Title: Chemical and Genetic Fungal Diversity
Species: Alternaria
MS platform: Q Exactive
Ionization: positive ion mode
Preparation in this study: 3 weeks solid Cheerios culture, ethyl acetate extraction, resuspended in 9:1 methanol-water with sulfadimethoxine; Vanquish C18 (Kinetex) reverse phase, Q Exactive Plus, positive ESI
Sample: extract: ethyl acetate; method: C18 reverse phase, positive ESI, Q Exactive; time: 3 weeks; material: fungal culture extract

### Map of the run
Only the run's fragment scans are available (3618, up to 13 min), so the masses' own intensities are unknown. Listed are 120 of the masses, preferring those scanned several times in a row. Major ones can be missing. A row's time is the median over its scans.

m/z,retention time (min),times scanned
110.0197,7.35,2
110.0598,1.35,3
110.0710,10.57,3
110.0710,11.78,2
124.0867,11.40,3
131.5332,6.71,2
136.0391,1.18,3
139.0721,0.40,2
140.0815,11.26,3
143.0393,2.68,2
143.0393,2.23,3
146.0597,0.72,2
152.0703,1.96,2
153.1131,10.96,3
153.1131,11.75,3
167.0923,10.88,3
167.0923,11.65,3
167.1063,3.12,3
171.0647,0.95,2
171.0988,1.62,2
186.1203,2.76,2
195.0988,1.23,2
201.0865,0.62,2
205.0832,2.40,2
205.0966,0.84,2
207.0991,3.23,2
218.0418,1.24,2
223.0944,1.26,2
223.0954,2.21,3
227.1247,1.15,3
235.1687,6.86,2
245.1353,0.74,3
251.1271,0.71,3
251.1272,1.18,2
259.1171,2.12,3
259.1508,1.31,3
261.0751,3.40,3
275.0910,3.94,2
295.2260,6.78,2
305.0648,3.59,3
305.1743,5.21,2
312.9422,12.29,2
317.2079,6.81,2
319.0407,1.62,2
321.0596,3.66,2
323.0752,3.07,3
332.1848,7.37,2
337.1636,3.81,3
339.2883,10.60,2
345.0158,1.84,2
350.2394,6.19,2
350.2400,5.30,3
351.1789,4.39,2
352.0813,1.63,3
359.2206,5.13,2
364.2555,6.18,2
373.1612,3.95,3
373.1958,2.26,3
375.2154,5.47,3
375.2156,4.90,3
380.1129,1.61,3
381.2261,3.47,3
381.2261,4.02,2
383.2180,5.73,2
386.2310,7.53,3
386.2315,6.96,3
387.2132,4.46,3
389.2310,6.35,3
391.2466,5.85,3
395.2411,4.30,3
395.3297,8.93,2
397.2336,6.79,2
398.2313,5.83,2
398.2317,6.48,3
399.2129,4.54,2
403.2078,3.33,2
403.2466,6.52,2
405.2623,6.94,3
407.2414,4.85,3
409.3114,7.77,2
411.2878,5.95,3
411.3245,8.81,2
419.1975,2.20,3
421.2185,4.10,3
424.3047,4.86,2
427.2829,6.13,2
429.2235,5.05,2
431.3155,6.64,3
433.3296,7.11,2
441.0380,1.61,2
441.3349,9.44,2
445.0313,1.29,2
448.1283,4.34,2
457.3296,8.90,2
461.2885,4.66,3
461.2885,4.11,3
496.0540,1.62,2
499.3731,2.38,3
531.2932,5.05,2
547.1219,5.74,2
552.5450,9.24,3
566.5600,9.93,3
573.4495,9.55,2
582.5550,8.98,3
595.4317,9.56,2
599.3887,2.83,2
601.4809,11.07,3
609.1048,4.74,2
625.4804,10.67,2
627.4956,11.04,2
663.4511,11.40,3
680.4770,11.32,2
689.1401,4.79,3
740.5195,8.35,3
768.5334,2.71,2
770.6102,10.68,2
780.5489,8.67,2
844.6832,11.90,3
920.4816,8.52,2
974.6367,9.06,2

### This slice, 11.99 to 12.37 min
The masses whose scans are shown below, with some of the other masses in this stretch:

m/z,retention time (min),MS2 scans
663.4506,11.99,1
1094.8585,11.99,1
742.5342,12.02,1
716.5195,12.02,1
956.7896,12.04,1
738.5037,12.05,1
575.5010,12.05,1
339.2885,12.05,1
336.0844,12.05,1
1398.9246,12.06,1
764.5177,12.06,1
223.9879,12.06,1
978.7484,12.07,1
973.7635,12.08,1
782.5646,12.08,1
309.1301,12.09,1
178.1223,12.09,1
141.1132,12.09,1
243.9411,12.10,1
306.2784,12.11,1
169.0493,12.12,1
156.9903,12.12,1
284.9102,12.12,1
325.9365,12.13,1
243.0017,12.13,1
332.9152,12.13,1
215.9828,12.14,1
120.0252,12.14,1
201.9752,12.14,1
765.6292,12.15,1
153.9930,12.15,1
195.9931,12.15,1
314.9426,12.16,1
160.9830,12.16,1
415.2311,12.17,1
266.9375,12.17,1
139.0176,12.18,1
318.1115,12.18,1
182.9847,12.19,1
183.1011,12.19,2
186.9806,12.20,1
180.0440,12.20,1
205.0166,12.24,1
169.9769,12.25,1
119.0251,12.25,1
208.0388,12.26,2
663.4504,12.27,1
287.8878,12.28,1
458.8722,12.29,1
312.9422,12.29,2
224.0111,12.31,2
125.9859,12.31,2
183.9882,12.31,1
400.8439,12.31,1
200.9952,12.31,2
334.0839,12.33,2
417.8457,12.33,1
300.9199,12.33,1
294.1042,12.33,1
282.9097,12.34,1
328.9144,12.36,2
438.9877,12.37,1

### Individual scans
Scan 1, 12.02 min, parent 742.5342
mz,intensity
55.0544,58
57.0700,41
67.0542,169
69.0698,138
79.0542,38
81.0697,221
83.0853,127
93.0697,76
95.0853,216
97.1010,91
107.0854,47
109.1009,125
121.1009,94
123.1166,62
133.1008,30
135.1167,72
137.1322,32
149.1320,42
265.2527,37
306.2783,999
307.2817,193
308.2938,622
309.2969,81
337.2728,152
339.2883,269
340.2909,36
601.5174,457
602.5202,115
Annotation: Level 3: PE 36:3 | C41H76NO8P | [M+H]+.
Fragment ions:
- m/z 55.0544 C4H7+
- m/z 57.0700 C4H9+
- m/z 67.0542 C5H7+
- m/z 69.0698 C5H9+
- m/z 81.0697 C6H9+
- m/z 83.0853 C6H11+
- m/z 93.0697 C7H9+
- m/z 95.0853 C7H11+
- m/z 97.1010 C7H13+
- m/z 107.0854 C8H11+
- m/z 109.1009 C8H13+
- m/z 123.1166 C9H15+
- m/z 135.1167 C10H15+
- m/z 149.1320 C11H17+
- m/z 306.2783 C20H36NO+
- m/z 308.2938 C20H38NO+
- m/z 337.2728 C21H37O3+
- m/z 339.2883 C21H39O3+
- m/z 601.5174 C39H69O4+ (C2H8NO4P lost)

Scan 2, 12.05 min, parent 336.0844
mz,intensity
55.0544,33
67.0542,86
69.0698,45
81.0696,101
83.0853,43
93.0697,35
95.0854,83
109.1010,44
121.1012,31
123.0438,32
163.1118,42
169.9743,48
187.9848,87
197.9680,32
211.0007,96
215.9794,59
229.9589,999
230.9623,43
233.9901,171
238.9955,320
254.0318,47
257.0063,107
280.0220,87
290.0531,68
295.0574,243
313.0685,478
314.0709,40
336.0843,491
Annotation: Low-mass fragments fit 95.0854 C7H11+, 81.0696 C6H9+, 67.0542 C5H7+.

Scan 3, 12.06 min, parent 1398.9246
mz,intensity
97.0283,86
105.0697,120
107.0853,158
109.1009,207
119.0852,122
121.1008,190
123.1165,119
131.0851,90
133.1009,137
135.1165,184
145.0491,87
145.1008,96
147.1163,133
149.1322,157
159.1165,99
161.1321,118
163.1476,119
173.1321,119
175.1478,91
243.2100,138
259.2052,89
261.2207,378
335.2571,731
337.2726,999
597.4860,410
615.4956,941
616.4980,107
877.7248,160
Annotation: Low-mass fragments fit 173.1321 C13H17+, 163.1476 C12H19+, 161.1321 C12H17+, 159.1165 C12H15+, 149.1322 C11H17+, 147.1163 C11H15+, 145.1008 C11H13+, 145.0491 C6H9O4+, 135.1165 C10H15+, 133.1009 C10H13+, 131.0851 C10H11+, 123.1165 C9H15+, 119.0852 C9H11+, 109.1009 C8H13+, 107.0853 C8H11+, 105.0697 C8H9+, 97.0283 C5H5O2+.

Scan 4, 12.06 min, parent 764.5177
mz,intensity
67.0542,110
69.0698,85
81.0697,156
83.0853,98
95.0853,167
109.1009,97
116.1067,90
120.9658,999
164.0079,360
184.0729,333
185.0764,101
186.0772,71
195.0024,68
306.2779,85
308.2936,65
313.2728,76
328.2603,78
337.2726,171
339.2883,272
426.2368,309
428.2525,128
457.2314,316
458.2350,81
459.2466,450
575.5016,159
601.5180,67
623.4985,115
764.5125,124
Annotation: Elutes with scan 1, and together they fit one molecule, C41H76NO8P, as [M+H]+ there and [M+Na]+ here. That would make the ion C41H76NNaO8P+.
Fragment ions:
- m/z 67.0542 C5H7+
- m/z 69.0698 C5H9+
- m/z 81.0697 C6H9+
- m/z 83.0853 C6H11+
- m/z 95.0853 C7H11+
- m/z 109.1009 C8H13+
- m/z 116.1067 C6H14NO+
- m/z 164.0079 C2H8NNaO4P+
- m/z 195.0024 C3H9NaO6P+
- m/z 306.2779 C20H36NO+
- m/z 308.2936 C20H38NO+
- m/z 313.2728 C19H37O3+
- m/z 328.2603 C20H35NNaO+
- m/z 337.2726 C21H37O3+
- m/z 339.2883 C21H39O3+
- m/z 426.2368 C20H38NNaO5P+
- m/z 428.2525 C20H40NNaO5P+
- m/z 457.2314 C21H39NaO7P+
- m/z 459.2466 C21H41NaO7P+
- m/z 575.5016 C37H67O4+ (C4H9NNaO4P lost)
- m/z 601.5180 C39H69O4+ (C2H7NNaO4P lost)
- m/z 623.4985 C39H68NaO4+ (C2H8NO4P lost)
- m/z 764.5125 precursor

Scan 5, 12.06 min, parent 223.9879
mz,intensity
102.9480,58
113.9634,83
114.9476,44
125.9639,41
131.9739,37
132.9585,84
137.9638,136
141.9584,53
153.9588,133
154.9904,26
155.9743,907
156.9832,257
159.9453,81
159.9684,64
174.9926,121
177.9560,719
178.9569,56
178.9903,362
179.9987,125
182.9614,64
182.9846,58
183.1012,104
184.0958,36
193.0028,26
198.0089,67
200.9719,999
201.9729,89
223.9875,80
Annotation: Likely inorganic or metal-containing ion. (p = 0.80)

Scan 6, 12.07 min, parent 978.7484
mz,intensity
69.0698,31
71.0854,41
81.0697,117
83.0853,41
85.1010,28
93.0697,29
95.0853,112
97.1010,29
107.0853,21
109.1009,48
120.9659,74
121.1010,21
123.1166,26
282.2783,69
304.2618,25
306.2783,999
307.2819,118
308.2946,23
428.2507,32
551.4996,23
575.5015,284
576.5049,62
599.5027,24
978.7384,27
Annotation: Likely formula C57H104NO9P ([M+H]+, ion C57H105NO9P+). This ion alone may not settle the call. (p = 0.75).
Fragment ions:
- m/z 71.0854 C5H11+
- m/z 81.0697 C6H9+
- m/z 83.0853 C6H11+
- m/z 95.0853 C7H11+
- m/z 109.1009 C8H13+
- m/z 282.2783 C18H36NO+
- m/z 306.2783 C20H36NO+
- m/z 575.5015 C37H67O4+
- m/z 978.7384 precursor

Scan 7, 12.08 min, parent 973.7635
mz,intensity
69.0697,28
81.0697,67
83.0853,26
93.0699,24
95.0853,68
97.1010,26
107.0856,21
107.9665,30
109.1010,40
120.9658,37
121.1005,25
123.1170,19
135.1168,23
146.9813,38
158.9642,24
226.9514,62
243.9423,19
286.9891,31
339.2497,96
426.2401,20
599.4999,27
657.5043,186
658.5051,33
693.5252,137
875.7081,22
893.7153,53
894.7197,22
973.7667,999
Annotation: Best ion formula, uncertain: C57H106NaO10+.
Fragment ions:
- m/z 69.0697 C5H9+
- m/z 81.0697 C6H9+
- m/z 83.0853 C6H11+
- m/z 93.0699 C7H9+
- m/z 95.0853 C7H11+
- m/z 97.1010 C7H13+
- m/z 107.0856 C8H11+
- m/z 109.1010 C8H13+
- m/z 123.1170 C9H15+
- m/z 135.1168 C10H15+
- m/z 339.2497 C18H36NaO4+
- m/z 426.2401 C26H34O5+•
- m/z 657.5043 C39H70NaO6+
- m/z 693.5252 C39H74NaO8+
- m/z 973.7667 precursor

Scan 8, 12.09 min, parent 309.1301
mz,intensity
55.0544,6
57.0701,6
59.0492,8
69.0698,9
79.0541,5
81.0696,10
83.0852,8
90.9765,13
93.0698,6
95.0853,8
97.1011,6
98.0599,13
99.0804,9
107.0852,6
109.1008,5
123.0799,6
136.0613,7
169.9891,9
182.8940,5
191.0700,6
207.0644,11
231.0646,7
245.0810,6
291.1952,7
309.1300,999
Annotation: Likely formula C14H22O6 ([M+Na]+, ion C14H22NaO6+). A better scan would help confirm this. (p = 0.70).
Fragment ions:
- m/z 55.0544 C4H7+
- m/z 57.0701 C4H9+
- m/z 59.0492 C3H7O+
- m/z 69.0698 C5H9+
- m/z 79.0541 C6H7+
- m/z 81.0696 C6H9+
- m/z 83.0852 C6H11+
- m/z 93.0698 C7H9+
- m/z 95.0853 C7H11+
- m/z 97.1011 C7H13+
- m/z 99.0804 C6H11O+
- m/z 107.0852 C8H11+
- m/z 109.1008 C8H13+
- m/z 123.0799 C8H11O+ (C6H11NaO5 lost)
- m/z 191.0700 C11H11O3+
- m/z 207.0644 C11H11O4+
- m/z 309.1300 precursor

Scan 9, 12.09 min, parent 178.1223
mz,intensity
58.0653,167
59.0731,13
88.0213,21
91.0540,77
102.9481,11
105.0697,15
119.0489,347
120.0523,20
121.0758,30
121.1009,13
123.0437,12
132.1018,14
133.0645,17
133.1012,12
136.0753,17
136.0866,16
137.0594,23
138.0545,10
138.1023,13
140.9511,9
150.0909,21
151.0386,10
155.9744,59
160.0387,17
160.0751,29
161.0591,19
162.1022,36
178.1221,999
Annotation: Likely formula C11H16NO ([M]+, ion C11H16NO+). (p = 0.83).
Chance of each structure for C11H16NO [M]+:
- 15% trimethyl(phenacyl)azanium, C[N+](C)(C)CC(=O)c1ccccc1
- 13% (2-formylphenyl)methyl-trimethylazanium, C[N+](C)(C)Cc1ccccc1C=O
- 4% (4-formylphenyl)methyl-trimethylazanium, C[N+](C)(C)Cc1ccc(C=O)cc1
- 68% not listed
Fragment ions:
- m/z 58.0653 C3H8N+ (C8H8O lost)
- m/z 91.0540 C7H7+ (C4H9NO lost)
- m/z 105.0697 C8H9+ (C3H7NO lost)
- m/z 119.0489 C8H7O+ (C3H9N lost)
- m/z 133.0645 C9H9O+ (C2H7N lost)
- m/z 136.0753 C8H10NO+ (C3H6 lost)
- m/z 150.0909 C9H12NO+ (C2H4 lost)
- m/z 178.1221 precursor

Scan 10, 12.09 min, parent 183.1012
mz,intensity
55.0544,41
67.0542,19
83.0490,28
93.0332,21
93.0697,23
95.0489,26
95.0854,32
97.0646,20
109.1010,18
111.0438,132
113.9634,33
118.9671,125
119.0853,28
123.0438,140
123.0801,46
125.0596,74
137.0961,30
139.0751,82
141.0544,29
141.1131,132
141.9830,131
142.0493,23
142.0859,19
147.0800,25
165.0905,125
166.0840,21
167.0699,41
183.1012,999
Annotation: Likely formula C10H14O3 ([M+H]+, ion C10H15O3+). (p = 0.81).
Fragment ions:
- m/z 55.0544 C4H7+ (C6H8O3 lost)
- m/z 67.0542 C5H7+ (C5H8O3 lost)
- m/z 83.0490 C5H7O+ (C5H8O2 lost)
- m/z 93.0332 C6H5O+ (C4H10O2 lost)
- m/z 93.0697 C7H9+ (C3H6O3 lost)
- m/z 95.0489 C6H7O+ (C4H8O2 lost)
- m/z 95.0854 C7H11+ (C3H4O3 lost)
- m/z 97.0646 C6H9O+ (C4H6O2 lost)
- m/z 109.1010 C8H13+ (C2H2O3 lost)
- m/z 111.0438 C6H7O2+ (C4H8O lost)
- m/z 119.0853 C9H11+ (CH2O2 + H2O lost)
- m/z 123.0438 C7H7O2+ (C3H8O lost)
- m/z 123.0801 C8H11O+ (C2H4O2 lost)
- m/z 125.0596 C7H9O2+ (C3H6O lost)
- m/z 137.0961 C9H13O+ (CH2O2 lost)
- m/z 139.0751 C8H11O2+ (C2H4O lost)
- m/z 141.0544 C7H9O3+ (C3H6 lost)
- m/z 147.0800 C10H11O+ (2 H2O lost)
- m/z 165.0905 C10H13O2+ (H2O lost)
- m/z 167.0699 C9H11O3+ (CH4 lost)
- m/z 183.1012 precursor

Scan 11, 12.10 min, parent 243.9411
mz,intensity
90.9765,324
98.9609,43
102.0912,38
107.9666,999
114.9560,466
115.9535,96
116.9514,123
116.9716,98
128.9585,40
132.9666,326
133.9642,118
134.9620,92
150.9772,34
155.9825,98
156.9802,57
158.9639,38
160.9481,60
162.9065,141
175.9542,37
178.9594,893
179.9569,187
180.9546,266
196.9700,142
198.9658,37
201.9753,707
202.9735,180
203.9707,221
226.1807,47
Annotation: Likely inorganic or metal-containing ion. (p = 0.80)

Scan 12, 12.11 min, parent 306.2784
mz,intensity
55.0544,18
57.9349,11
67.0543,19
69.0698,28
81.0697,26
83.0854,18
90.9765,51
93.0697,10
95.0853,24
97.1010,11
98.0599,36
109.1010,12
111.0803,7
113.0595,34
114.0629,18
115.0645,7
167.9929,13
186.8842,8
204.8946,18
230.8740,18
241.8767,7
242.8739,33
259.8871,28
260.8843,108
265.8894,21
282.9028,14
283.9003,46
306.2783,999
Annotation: Best ion formula, uncertain: C20H36NO+.

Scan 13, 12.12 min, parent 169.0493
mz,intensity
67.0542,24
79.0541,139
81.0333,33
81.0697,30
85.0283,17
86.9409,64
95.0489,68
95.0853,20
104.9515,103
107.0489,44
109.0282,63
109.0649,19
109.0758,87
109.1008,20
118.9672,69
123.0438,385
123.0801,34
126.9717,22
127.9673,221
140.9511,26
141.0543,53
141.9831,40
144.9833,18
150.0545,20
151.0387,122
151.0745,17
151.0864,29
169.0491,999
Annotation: Likely formula C8H8O4 ([M+H]+, ion C8H9O4+). (p = 0.77).
Chance of each structure for C8H8O4 [M+H]+:
- 10% Norcantharidin, O=C1OC(=O)C2C3CCC(O3)C12
- 90% not listed
Fragment ions:
- m/z 67.0542 C5H7+ (C3H2O4 lost)
- m/z 79.0541 C6H7+ (C2H2O4 lost)
- m/z 81.0333 C5H5O+ (C3H4O3 lost)
- m/z 81.0697 C6H9+ (C2O4 lost)
- m/z 85.0283 C4H5O2+ (C4H4O2 lost)
- m/z 95.0489 C6H7O+ (C2H2O3 lost)
- m/z 107.0489 C7H7O+ (CH2O3 lost)
- m/z 109.0282 C6H5O2+ (C2H4O2 lost)
- m/z 123.0438 C7H7O2+ (CH2O2 lost)
- m/z 141.0543 C7H9O3+ (CO lost)
- m/z 151.0387 C8H7O3+ (H2O lost)
- m/z 169.0491 precursor

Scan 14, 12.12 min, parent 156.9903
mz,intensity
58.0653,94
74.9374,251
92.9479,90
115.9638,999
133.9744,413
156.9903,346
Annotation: Likely inorganic or metal-containing ion. (p = 0.80)

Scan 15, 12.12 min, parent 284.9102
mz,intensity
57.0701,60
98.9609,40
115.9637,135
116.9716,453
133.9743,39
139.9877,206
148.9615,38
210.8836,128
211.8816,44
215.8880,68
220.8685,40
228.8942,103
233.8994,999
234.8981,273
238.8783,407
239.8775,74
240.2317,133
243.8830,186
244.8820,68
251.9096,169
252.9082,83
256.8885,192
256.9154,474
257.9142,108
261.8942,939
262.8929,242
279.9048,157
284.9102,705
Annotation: Likely inorganic or metal-containing ion. (p = 0.80)

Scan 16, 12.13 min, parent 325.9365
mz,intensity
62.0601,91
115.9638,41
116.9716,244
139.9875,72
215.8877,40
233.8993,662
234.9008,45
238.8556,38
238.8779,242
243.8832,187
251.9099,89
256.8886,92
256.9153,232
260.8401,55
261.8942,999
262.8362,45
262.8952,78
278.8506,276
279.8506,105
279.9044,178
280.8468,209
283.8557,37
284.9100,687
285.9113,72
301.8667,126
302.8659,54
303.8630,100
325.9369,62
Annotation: Likely inorganic or metal-containing ion. (p = 0.80)

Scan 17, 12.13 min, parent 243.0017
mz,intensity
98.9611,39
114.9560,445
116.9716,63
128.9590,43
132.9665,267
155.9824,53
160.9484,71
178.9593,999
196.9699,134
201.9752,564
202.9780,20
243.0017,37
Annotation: Likely inorganic or metal-containing ion. (p = 0.80)

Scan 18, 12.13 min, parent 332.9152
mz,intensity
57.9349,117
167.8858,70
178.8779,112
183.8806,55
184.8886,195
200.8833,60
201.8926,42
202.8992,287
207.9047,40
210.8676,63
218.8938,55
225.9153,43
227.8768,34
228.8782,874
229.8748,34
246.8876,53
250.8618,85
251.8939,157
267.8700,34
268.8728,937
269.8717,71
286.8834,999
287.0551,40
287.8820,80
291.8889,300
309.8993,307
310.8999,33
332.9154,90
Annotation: Likely inorganic or metal-containing ion. (p = 0.80)

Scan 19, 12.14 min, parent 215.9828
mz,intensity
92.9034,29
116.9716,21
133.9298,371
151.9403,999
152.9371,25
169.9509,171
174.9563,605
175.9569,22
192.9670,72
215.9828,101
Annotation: Likely inorganic or metal-containing ion. (p = 0.80)

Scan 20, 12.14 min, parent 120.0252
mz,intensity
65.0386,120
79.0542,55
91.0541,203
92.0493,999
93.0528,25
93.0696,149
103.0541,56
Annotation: Unassigned.

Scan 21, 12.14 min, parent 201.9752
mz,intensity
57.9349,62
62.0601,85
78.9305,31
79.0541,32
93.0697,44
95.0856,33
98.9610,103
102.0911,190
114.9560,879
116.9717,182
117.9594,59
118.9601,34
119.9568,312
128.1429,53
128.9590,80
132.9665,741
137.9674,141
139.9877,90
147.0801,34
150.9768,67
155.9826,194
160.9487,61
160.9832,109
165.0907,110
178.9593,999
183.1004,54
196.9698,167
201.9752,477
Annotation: Likely inorganic or metal-containing ion. (p = 0.80)

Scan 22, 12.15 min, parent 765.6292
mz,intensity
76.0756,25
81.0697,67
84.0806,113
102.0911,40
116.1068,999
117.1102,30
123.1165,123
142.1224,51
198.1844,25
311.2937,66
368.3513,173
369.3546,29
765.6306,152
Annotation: Low-mass fragments fit 142.1224 C8H16NO+, 123.1165 C9H15+, 116.1068 C6H14NO+, 84.0806 C5H10N+, 81.0697 C6H9+.

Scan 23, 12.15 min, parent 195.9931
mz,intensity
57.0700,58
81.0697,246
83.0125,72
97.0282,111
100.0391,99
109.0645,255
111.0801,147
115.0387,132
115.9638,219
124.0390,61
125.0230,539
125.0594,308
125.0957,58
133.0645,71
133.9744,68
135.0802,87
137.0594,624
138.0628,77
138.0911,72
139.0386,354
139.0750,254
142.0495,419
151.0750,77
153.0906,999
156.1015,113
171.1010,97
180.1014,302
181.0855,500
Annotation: Likely inorganic or metal-containing ion. A better scan would help confirm this. (p = 0.78)

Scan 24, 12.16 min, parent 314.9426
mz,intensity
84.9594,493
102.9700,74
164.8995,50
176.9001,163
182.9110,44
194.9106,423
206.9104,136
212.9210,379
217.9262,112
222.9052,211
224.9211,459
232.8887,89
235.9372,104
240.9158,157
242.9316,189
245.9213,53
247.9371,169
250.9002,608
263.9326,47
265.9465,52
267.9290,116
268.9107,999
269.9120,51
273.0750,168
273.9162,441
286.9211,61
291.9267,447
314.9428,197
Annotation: Likely inorganic or metal-containing ion. (p = 0.80)

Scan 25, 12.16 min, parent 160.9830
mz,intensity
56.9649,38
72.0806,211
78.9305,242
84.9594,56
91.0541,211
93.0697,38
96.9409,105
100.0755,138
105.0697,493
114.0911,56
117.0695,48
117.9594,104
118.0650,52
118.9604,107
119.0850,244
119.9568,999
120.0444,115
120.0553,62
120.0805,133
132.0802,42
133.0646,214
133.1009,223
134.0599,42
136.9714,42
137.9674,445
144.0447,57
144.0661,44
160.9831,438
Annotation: No annotation.

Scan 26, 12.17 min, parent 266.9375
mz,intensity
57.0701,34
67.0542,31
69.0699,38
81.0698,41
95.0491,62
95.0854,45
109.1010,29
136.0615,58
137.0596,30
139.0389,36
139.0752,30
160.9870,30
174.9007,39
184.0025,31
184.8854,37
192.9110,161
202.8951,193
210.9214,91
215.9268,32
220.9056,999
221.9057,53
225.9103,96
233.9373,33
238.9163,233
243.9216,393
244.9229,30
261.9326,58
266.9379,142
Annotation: Likely inorganic or metal-containing ion. (p = 0.80)

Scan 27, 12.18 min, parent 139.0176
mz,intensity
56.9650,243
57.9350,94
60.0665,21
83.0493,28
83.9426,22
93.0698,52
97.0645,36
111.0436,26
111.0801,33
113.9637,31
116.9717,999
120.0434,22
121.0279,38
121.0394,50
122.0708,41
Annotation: Likely inorganic or metal-containing ion. (p = 0.80)

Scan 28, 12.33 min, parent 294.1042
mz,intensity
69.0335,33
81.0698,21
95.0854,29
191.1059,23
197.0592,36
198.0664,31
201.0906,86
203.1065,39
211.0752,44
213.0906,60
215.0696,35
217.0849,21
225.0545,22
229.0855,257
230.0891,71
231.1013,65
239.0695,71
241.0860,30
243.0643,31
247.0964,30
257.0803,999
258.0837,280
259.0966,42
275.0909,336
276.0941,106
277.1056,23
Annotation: Likely formula C15H16O6 ([M+H]+, ion C15H17O6+). The selected precursor is its M+1 isotope peak. (p = 0.78)

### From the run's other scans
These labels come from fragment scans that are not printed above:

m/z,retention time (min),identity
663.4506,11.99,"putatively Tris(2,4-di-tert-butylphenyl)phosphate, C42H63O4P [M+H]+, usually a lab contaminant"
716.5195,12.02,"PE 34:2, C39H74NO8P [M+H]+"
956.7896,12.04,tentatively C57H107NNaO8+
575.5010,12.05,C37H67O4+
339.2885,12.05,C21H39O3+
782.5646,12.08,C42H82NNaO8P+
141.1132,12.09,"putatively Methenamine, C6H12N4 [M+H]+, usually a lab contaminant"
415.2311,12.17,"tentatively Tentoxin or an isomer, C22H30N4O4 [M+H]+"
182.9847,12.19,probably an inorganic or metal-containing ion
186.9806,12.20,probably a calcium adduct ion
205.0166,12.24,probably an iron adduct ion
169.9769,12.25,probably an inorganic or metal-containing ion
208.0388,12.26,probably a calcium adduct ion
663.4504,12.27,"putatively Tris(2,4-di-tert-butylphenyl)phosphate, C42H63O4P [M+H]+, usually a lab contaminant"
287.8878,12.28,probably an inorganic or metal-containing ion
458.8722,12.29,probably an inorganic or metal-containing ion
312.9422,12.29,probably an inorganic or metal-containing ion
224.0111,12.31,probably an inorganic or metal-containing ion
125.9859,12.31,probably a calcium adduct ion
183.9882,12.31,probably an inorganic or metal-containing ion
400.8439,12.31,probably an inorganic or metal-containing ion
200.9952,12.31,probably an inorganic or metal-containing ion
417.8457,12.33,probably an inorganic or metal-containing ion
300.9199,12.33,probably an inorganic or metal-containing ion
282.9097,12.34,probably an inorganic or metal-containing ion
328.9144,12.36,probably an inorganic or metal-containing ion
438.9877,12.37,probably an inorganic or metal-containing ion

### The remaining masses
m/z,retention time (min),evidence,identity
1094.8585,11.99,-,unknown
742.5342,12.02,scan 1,"PE 36:3, C41H76NO8P [M+H]+"
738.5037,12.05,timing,probably [M+Na]+ of the molecule that gives 716.5195 (PE 34:2)
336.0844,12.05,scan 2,unknown
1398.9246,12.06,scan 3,unknown
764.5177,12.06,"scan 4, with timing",probably [M+Na]+ of the molecule that gives 742.5342 (PE 36:3)
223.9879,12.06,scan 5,probably an inorganic or metal-containing ion
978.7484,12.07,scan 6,probably C57H104NO9P [M+H]+
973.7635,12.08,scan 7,tentatively C57H106NaO10+
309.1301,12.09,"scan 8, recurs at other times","probably C14H22O6 [M+Na]+ (perhaps background, or a peak's tail)"
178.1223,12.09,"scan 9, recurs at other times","probably C11H16NO [M]+ (perhaps background, or a peak's tail)"
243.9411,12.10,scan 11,probably an inorganic or metal-containing ion
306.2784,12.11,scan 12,tentatively C20H36NO+
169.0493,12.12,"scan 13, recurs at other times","probably C8H8O4 [M+H]+ (perhaps background, or a peak's tail)"
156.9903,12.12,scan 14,probably an inorganic or metal-containing ion
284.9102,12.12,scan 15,probably an inorganic or metal-containing ion
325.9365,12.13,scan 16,probably an inorganic or metal-containing ion
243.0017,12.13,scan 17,probably an inorganic or metal-containing ion
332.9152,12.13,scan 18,probably an inorganic or metal-containing ion
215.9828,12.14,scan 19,probably an inorganic or metal-containing ion
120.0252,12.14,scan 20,unknown
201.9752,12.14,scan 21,probably an inorganic or metal-containing ion
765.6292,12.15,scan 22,unknown
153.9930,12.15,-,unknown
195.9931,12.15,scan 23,probably an inorganic or metal-containing ion
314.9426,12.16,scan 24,probably an inorganic or metal-containing ion
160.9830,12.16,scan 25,unknown
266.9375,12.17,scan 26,probably an inorganic or metal-containing ion
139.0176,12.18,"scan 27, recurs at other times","probably an inorganic or metal-containing ion (perhaps background, or a peak's tail)"
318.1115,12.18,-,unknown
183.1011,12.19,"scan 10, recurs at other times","probably C10H14O3 [M+H]+ (perhaps background, or a peak's tail)"
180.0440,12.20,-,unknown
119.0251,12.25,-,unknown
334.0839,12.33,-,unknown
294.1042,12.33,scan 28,perhaps an isotope peak of C15H17O6+

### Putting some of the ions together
- At 12.02 min, 2 masses probably come from one molecule, PE 36:3 (C41H76NO8P): 742.5342 [M+H]+ and 764.5177 [M+Na]+.
- At 12.02 min, 2 masses probably come from one molecule, PE 34:2 (C39H74NO8P): 716.5195 [M+H]+ and 738.5037 [M+Na]+.